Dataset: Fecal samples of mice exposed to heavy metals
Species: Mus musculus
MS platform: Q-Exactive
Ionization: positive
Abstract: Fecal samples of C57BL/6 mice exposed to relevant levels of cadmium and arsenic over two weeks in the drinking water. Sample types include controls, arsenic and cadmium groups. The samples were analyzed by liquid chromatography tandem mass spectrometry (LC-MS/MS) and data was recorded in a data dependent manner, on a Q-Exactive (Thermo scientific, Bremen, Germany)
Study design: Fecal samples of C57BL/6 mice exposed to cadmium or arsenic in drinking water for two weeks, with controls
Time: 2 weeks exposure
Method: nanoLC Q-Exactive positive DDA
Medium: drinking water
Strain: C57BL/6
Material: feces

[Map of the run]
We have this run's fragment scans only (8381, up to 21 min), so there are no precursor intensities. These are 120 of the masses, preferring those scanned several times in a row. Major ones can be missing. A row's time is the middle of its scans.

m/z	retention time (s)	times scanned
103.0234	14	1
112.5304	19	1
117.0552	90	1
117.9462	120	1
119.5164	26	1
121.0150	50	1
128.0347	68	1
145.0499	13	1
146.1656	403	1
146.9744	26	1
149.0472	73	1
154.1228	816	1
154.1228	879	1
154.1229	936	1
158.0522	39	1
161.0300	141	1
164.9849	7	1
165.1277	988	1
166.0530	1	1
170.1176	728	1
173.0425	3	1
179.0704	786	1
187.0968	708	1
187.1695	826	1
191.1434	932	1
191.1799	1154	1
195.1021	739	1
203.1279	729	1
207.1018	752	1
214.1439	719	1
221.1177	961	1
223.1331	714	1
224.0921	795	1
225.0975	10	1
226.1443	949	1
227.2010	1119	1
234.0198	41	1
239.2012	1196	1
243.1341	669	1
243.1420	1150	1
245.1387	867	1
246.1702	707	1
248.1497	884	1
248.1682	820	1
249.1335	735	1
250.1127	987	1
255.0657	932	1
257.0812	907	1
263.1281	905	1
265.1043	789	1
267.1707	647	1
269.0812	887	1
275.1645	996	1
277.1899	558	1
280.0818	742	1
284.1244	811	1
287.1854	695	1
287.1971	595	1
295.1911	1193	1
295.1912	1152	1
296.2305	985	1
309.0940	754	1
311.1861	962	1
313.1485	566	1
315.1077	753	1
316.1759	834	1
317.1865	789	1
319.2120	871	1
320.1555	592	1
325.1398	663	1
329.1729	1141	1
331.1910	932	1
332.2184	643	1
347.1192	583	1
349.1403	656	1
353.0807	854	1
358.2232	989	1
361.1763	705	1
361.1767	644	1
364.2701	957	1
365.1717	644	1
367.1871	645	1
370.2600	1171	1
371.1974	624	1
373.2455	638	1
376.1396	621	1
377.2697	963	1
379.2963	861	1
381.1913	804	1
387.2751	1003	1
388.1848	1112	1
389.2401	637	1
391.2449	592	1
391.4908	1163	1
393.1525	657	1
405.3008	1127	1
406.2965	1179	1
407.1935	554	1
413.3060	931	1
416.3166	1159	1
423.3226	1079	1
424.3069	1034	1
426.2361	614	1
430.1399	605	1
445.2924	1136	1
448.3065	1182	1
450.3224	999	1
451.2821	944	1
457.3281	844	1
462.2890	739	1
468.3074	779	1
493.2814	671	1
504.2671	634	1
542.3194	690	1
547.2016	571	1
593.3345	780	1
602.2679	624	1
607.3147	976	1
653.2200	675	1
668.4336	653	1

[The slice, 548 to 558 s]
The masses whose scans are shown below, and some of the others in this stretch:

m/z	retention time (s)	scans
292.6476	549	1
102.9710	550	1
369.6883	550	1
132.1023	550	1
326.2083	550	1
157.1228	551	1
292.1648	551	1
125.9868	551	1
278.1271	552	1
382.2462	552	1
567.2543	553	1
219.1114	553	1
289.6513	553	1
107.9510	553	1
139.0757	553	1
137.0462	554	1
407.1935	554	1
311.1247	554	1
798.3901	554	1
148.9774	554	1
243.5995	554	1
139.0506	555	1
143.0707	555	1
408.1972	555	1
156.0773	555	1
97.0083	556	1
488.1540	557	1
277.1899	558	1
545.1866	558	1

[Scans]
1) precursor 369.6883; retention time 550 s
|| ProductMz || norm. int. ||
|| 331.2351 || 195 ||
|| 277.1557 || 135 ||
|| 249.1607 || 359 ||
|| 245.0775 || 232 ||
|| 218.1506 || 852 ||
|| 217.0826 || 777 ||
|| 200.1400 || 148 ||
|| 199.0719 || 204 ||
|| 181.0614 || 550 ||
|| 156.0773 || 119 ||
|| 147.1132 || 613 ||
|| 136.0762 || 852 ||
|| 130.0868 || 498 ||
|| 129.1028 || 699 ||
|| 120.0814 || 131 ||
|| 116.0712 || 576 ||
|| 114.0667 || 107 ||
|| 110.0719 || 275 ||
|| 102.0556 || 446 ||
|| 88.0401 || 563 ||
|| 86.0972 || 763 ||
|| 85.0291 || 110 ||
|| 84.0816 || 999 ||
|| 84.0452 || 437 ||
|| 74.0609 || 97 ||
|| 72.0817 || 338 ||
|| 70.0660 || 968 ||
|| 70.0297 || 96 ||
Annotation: Small ions: 136.0762 C8H10NO+, 129.1028 C6H13N2O+, 86.0972 C5H12N+, 84.0816 C5H10N+, 70.0660 C4H8N+. Commonly read as 136.0762 (tyrosine immonium), 86.0972 (leucine or isoleucine immonium), 84.0816 (lysine or pipecolate immonium), though other structures fit.

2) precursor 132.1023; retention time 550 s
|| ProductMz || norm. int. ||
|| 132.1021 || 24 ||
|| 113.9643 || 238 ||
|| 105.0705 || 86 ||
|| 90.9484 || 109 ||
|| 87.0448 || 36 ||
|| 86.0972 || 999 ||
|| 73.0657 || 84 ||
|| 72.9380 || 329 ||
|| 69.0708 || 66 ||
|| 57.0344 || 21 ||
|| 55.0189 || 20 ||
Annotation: C6H14NO2+; most likely C6H13NO2 as [M+H]+. No structure assigned. (p = 0.99). Likely class: Carboxylic acids and derivatives.
Candidates for C6H13NO2 [M+H]+, with the chance of each:
  Leucine, CC(C)CC(N)C(=O)O (0.25)
  Isoleucine, CCC(C)C(N)C(=O)O (0.11)
  Norleucine, CCCCC(N)C(=O)O (0.03)
  something else (0.61)

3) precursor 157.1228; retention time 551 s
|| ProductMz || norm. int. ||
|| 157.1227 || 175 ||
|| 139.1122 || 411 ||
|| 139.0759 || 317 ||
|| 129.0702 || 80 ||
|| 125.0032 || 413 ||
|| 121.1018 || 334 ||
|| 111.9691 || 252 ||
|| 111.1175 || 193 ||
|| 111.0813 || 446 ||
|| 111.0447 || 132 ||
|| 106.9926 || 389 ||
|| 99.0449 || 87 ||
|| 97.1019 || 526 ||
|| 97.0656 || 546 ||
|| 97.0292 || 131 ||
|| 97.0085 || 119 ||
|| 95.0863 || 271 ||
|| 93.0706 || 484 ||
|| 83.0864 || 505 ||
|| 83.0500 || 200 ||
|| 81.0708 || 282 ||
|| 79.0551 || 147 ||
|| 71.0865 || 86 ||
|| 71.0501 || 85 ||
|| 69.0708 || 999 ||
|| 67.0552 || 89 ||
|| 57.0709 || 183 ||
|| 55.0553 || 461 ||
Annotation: C9H17O2+; most likely C9H16O2 as [M+H]+. No structure assigned. (p = 0.99)

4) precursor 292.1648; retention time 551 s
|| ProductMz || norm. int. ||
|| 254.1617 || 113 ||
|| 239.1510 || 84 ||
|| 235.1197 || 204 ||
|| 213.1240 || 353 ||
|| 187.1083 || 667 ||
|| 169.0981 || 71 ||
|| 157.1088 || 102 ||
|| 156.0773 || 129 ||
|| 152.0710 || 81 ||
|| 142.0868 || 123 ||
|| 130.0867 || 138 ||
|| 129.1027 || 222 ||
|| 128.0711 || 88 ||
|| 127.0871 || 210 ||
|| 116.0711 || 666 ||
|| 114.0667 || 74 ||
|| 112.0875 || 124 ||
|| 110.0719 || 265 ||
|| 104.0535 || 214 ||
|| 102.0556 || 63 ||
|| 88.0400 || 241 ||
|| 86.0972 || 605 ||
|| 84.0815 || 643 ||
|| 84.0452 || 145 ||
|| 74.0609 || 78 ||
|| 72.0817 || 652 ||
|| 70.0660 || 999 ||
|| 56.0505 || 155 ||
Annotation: Small ions: 116.0711 C5H10NO2+, 86.0972 C5H12N+, 84.0815 C5H10N+, 72.0817 C4H10N+, 70.0660 C4H8N+. Commonly read as 86.0972 (leucine or isoleucine immonium), 84.0815 (lysine or pipecolate immonium), 70.0660 (proline immonium), though other structures fit.

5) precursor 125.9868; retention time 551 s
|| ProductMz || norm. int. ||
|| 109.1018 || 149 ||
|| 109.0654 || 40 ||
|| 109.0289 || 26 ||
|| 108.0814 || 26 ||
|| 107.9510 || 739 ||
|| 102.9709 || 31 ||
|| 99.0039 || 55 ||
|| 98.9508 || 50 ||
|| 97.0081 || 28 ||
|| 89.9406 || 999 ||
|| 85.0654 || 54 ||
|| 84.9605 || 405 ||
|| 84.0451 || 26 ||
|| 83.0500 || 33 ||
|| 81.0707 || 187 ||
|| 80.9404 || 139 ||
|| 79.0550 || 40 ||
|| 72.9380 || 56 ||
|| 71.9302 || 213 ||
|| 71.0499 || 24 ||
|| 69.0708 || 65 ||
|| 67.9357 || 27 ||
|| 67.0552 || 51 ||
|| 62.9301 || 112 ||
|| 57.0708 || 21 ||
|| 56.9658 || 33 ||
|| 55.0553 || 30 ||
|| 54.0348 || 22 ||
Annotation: Reads as inorganic or metal-containing ion. (p = 0.80)

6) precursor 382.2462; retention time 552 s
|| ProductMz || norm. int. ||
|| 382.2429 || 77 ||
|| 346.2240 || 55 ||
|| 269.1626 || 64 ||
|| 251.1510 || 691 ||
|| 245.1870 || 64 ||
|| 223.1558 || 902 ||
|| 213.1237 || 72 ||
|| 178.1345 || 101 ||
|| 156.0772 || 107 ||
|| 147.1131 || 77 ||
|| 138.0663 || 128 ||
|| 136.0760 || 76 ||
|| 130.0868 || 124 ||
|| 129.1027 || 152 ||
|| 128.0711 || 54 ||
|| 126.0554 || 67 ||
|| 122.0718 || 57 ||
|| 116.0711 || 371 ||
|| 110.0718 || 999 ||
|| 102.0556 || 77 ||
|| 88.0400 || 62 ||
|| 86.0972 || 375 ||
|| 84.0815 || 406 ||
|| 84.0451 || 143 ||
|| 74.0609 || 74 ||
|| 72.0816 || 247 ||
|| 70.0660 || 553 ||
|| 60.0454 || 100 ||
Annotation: [M+H]+ of C18H31N5O4; a weak lead is CCC(C)C(NC(=O)C(Cc1cnc[nH]1)NC(=O)C(N)CC(C)C)C(=O)O or something close to it. (p = 0.52) Likely class: Polypeptides.

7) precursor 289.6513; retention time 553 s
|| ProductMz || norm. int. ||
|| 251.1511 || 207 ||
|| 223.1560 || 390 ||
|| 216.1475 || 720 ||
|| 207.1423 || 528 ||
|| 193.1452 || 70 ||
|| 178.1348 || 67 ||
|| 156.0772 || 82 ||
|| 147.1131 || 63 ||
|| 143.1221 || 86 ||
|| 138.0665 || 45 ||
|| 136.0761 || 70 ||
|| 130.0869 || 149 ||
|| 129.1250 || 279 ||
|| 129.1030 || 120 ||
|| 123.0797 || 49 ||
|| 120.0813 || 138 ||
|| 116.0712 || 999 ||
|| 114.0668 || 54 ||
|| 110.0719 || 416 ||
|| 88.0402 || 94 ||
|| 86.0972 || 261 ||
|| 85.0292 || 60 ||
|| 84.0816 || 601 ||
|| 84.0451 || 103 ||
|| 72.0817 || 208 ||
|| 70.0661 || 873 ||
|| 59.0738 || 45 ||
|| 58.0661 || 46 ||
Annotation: Small ions: 86.0972 C5H12N+, 84.0816 C5H10N+, 84.0451 C4H6NO+, 72.0817 C4H10N+, 70.0661 C4H8N+. Commonly read as 86.0972 (leucine or isoleucine immonium), 84.0816 (lysine or pipecolate immonium), 70.0661 (proline immonium), though other structures fit.

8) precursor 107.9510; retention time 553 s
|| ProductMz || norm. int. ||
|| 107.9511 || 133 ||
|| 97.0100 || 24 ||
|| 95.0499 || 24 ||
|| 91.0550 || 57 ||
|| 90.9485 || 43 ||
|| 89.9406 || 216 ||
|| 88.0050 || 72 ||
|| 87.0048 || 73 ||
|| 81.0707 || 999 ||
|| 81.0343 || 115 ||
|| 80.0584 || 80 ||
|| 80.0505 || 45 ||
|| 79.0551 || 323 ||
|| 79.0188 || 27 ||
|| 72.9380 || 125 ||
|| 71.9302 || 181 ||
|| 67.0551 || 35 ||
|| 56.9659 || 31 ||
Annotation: Probably not a sample metabolite as such: iron adduct ion, FeH4O3+. (p = 0.97)

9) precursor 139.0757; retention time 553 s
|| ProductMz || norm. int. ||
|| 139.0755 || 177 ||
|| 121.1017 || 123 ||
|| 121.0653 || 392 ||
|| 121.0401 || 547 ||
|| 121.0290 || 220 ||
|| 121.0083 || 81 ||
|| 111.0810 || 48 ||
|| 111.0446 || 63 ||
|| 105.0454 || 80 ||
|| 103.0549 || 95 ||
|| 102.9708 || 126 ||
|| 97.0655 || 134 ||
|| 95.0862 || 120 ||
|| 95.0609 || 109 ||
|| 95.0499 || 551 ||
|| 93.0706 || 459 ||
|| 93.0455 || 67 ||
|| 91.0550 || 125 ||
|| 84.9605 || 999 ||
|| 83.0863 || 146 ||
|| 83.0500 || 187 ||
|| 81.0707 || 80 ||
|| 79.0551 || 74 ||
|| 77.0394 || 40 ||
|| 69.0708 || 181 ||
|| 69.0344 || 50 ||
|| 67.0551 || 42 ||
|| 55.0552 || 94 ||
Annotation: Mass differences fit H2O to 121.0653, C2H2O to 97.0655, CO2 to 95.0862, CH2O2 to 93.0706. C8H11O2+; most likely C8H10O2 as [M+H]+. No structure assigned. (p = 0.76).
Candidates for C8H10O2 [M+H]+, with the chance of each:
  2-Phenoxyethanol, OCCOc1ccccc1 (0.12)
  4-Hydroxyphenylethanol, OCCc1ccc(O)cc1 (0.08)
  something else (0.80)

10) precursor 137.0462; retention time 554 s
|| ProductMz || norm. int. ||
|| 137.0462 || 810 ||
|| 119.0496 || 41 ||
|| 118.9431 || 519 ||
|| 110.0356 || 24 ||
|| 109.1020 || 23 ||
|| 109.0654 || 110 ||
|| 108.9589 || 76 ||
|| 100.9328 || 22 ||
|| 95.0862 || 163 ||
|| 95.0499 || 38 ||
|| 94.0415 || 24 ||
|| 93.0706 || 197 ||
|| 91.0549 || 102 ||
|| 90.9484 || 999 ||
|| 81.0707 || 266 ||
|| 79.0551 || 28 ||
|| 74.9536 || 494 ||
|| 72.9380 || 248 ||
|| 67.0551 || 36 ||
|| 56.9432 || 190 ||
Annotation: Ion formula probably C5H5N4O+. Some main peaks are unassigned, so the spectrum may be mixed.

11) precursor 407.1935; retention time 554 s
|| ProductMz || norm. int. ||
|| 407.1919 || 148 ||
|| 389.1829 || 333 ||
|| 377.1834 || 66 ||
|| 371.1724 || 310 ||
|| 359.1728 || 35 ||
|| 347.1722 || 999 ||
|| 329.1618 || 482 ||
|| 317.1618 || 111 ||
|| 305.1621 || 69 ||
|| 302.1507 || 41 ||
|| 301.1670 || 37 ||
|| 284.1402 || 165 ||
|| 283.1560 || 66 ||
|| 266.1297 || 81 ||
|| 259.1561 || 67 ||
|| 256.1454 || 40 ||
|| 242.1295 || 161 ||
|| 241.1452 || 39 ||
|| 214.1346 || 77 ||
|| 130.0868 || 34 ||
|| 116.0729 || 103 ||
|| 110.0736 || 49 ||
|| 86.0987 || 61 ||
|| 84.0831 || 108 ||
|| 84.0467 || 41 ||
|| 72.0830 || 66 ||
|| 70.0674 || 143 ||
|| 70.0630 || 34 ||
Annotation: Mass differences fit 2 H2O to 371.1724, C2H4O2 to 347.1722. Ion formula probably C19H27N4O6+. (p = 0.56)

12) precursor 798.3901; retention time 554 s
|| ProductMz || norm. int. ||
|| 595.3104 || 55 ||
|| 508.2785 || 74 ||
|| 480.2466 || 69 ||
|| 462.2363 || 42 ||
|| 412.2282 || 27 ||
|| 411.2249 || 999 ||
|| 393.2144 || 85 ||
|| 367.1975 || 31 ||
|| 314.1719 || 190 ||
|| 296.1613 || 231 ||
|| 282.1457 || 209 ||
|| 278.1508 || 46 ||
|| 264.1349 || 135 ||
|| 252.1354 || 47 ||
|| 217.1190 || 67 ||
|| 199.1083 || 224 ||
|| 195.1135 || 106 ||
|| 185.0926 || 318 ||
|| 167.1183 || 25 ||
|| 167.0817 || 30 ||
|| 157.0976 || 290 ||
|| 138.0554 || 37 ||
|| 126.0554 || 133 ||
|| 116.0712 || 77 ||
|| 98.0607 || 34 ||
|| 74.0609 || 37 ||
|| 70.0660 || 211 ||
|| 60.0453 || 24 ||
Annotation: Small ions: 126.0554 C6H8NO2+, 116.0712 C5H10NO2+, 70.0660 C4H8N+. Commonly read as 70.0660 (proline immonium), though other structures fit.

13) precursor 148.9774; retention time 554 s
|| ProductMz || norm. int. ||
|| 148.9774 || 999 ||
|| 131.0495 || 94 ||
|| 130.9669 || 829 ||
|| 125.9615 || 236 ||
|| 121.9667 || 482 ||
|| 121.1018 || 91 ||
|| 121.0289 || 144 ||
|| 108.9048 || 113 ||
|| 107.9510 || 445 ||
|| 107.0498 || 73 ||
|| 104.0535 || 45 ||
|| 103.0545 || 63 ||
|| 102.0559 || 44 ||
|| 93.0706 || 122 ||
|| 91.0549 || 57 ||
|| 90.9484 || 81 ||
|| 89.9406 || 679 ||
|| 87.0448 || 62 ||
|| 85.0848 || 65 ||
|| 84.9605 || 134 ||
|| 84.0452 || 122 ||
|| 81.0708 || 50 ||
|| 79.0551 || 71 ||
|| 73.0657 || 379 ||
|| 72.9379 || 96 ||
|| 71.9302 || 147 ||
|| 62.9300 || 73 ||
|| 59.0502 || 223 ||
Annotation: Probably not a sample metabolite as such: iron adduct ion, FeC2H7NO3+. (p = 0.97)

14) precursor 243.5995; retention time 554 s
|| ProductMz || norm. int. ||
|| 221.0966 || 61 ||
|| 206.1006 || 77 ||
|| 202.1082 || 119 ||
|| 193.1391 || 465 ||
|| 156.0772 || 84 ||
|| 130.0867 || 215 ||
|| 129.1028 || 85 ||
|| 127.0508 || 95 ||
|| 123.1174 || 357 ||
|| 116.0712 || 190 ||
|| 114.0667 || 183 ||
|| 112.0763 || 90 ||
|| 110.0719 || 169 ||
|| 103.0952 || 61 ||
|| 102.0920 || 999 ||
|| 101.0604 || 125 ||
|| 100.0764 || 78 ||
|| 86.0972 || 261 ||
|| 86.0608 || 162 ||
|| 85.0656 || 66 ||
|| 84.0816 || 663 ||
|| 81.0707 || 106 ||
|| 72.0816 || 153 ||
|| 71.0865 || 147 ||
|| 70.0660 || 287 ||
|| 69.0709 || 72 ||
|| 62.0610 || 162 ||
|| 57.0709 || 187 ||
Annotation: Unknown.

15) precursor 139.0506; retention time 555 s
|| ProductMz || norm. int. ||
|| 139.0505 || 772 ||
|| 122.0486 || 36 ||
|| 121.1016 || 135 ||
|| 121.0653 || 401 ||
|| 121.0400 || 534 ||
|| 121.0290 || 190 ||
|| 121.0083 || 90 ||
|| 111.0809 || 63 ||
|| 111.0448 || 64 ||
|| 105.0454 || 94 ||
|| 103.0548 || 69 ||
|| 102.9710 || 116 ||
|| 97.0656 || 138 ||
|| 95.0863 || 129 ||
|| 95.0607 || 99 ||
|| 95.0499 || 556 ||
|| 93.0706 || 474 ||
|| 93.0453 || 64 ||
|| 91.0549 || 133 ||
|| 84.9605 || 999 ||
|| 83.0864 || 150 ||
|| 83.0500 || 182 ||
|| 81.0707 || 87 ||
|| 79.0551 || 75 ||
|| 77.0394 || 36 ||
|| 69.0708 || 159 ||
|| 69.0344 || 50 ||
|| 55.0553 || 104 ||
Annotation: Mass differences fit H2O to 121.0400. C6H7N2O2+; most likely C6H6N2O2 as [M+H]+. No structure assigned. Some main peaks are unassigned, so the spectrum may be mixed.

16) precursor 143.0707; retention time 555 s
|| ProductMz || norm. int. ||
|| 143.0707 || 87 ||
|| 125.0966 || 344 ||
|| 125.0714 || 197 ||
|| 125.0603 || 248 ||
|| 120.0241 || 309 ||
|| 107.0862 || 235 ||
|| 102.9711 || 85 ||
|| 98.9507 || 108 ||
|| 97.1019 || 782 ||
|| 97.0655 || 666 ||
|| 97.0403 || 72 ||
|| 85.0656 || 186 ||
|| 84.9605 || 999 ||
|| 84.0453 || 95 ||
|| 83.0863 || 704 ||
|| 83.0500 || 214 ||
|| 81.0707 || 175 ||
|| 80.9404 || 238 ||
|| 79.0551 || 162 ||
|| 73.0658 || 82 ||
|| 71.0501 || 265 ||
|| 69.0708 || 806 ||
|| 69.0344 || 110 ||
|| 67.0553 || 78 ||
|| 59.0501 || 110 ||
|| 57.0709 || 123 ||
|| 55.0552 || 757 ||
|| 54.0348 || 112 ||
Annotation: Mass differences fit H2O to 125.0603, CH2O2 to 97.0655, C2H4O2 to 83.0500, C2H2O3 to 69.0708. C7H11O3+; most likely C7H10O3 as [M+H]+. No structure assigned. (p = 0.75)

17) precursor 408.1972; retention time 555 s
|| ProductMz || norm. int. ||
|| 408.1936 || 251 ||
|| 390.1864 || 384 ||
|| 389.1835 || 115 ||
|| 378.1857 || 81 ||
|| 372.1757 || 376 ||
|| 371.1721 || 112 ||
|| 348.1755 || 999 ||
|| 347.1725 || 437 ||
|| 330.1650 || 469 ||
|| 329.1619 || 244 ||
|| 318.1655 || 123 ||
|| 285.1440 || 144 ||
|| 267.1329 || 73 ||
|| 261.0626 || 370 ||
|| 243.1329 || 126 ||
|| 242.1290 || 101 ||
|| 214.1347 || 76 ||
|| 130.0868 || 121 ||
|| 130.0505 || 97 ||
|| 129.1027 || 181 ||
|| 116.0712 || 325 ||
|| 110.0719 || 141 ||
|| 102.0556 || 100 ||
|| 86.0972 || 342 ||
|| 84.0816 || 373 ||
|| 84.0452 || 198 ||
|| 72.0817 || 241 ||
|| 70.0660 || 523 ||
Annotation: Small ions: 116.0712 C5H10NO2+, 86.0972 C5H12N+, 84.0816 C5H10N+, 72.0817 C4H10N+, 70.0660 C4H8N+. Commonly read as 86.0972 (leucine or isoleucine immonium), 84.0816 (lysine or pipecolate immonium), 70.0660 (proline immonium), though other structures fit.

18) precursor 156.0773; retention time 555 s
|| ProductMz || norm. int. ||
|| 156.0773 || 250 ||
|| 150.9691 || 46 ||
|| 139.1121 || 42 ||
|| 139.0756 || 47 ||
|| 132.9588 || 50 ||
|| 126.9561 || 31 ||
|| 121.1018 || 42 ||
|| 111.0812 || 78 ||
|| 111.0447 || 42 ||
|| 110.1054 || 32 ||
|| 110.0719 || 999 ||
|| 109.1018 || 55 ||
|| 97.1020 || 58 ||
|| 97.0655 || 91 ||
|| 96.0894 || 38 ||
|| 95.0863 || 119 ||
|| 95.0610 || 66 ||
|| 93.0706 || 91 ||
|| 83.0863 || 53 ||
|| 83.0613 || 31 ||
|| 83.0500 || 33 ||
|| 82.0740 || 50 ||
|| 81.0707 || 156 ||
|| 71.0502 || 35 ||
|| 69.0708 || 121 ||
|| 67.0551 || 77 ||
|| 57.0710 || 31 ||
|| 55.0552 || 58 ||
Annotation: Mass differences fit CH2O2 to 110.0719. [M+H]+ of C6H9N3O2; a weak lead is histidine, NC(Cc1c[nH]cn1)C(=O)O or something close to it. (p = 0.62).
Candidates for C6H9N3O2 [M+H]+, with the chance of each:
  histidine, NC(Cc1c[nH]cn1)C(=O)O (0.24)
  something else (0.76)

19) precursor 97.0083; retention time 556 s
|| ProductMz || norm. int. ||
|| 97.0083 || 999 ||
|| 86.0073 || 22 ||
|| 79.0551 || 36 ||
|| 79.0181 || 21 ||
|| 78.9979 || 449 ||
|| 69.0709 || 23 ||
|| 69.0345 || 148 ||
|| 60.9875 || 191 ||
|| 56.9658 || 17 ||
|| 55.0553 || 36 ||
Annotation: Mass differences fit H2O to 78.9979, 2 H2O to 60.9875.

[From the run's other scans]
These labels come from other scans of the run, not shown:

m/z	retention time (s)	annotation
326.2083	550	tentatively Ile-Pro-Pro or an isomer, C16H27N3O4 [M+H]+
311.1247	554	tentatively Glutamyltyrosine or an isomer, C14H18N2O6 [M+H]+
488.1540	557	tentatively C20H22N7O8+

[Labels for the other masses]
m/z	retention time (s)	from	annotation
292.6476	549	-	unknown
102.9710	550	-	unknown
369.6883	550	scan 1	unknown
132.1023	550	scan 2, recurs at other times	probably C6H13NO2 [M+H]+ (perhaps background, or a peak's tail)
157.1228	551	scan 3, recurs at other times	probably C9H16O2 [M+H]+ (perhaps background, or a peak's tail)
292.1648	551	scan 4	unknown
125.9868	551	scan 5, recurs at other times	probably an inorganic or metal-containing ion (perhaps background, or a peak's tail)
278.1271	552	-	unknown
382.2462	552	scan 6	tentatively CCC(C)C(NC(=O)C(Cc1cnc[nH]1)NC(=O)C(N)CC(C)C)C(=O)O or an isomer, C18H31N5O4 [M+H]+
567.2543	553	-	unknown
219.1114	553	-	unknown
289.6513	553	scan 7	unknown
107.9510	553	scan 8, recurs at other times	probably an iron adduct ion (perhaps background, or a peak's tail)
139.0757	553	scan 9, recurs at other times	probably C8H10O2 [M+H]+ (perhaps background, or a peak's tail)
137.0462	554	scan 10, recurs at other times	tentatively C5H5N4O+ (the spectrum may be mixed) (perhaps background, or a peak's tail)
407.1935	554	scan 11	tentatively C19H27N4O6+
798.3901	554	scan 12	unknown
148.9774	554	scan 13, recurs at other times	probably an iron adduct ion (perhaps background, or a peak's tail)
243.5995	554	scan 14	unknown
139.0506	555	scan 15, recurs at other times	probably C6H6N2O2 [M+H]+ (the spectrum may be mixed) (perhaps background, or a peak's tail)
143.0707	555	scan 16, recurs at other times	probably C7H10O3 [M+H]+ (perhaps background, or a peak's tail)
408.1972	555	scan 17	unknown
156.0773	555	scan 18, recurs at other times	tentatively histidine or an isomer, C6H9N3O2 [M+H]+ (perhaps background, or a peak's tail)
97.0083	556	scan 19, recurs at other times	unknown (perhaps background, or a peak's tail)
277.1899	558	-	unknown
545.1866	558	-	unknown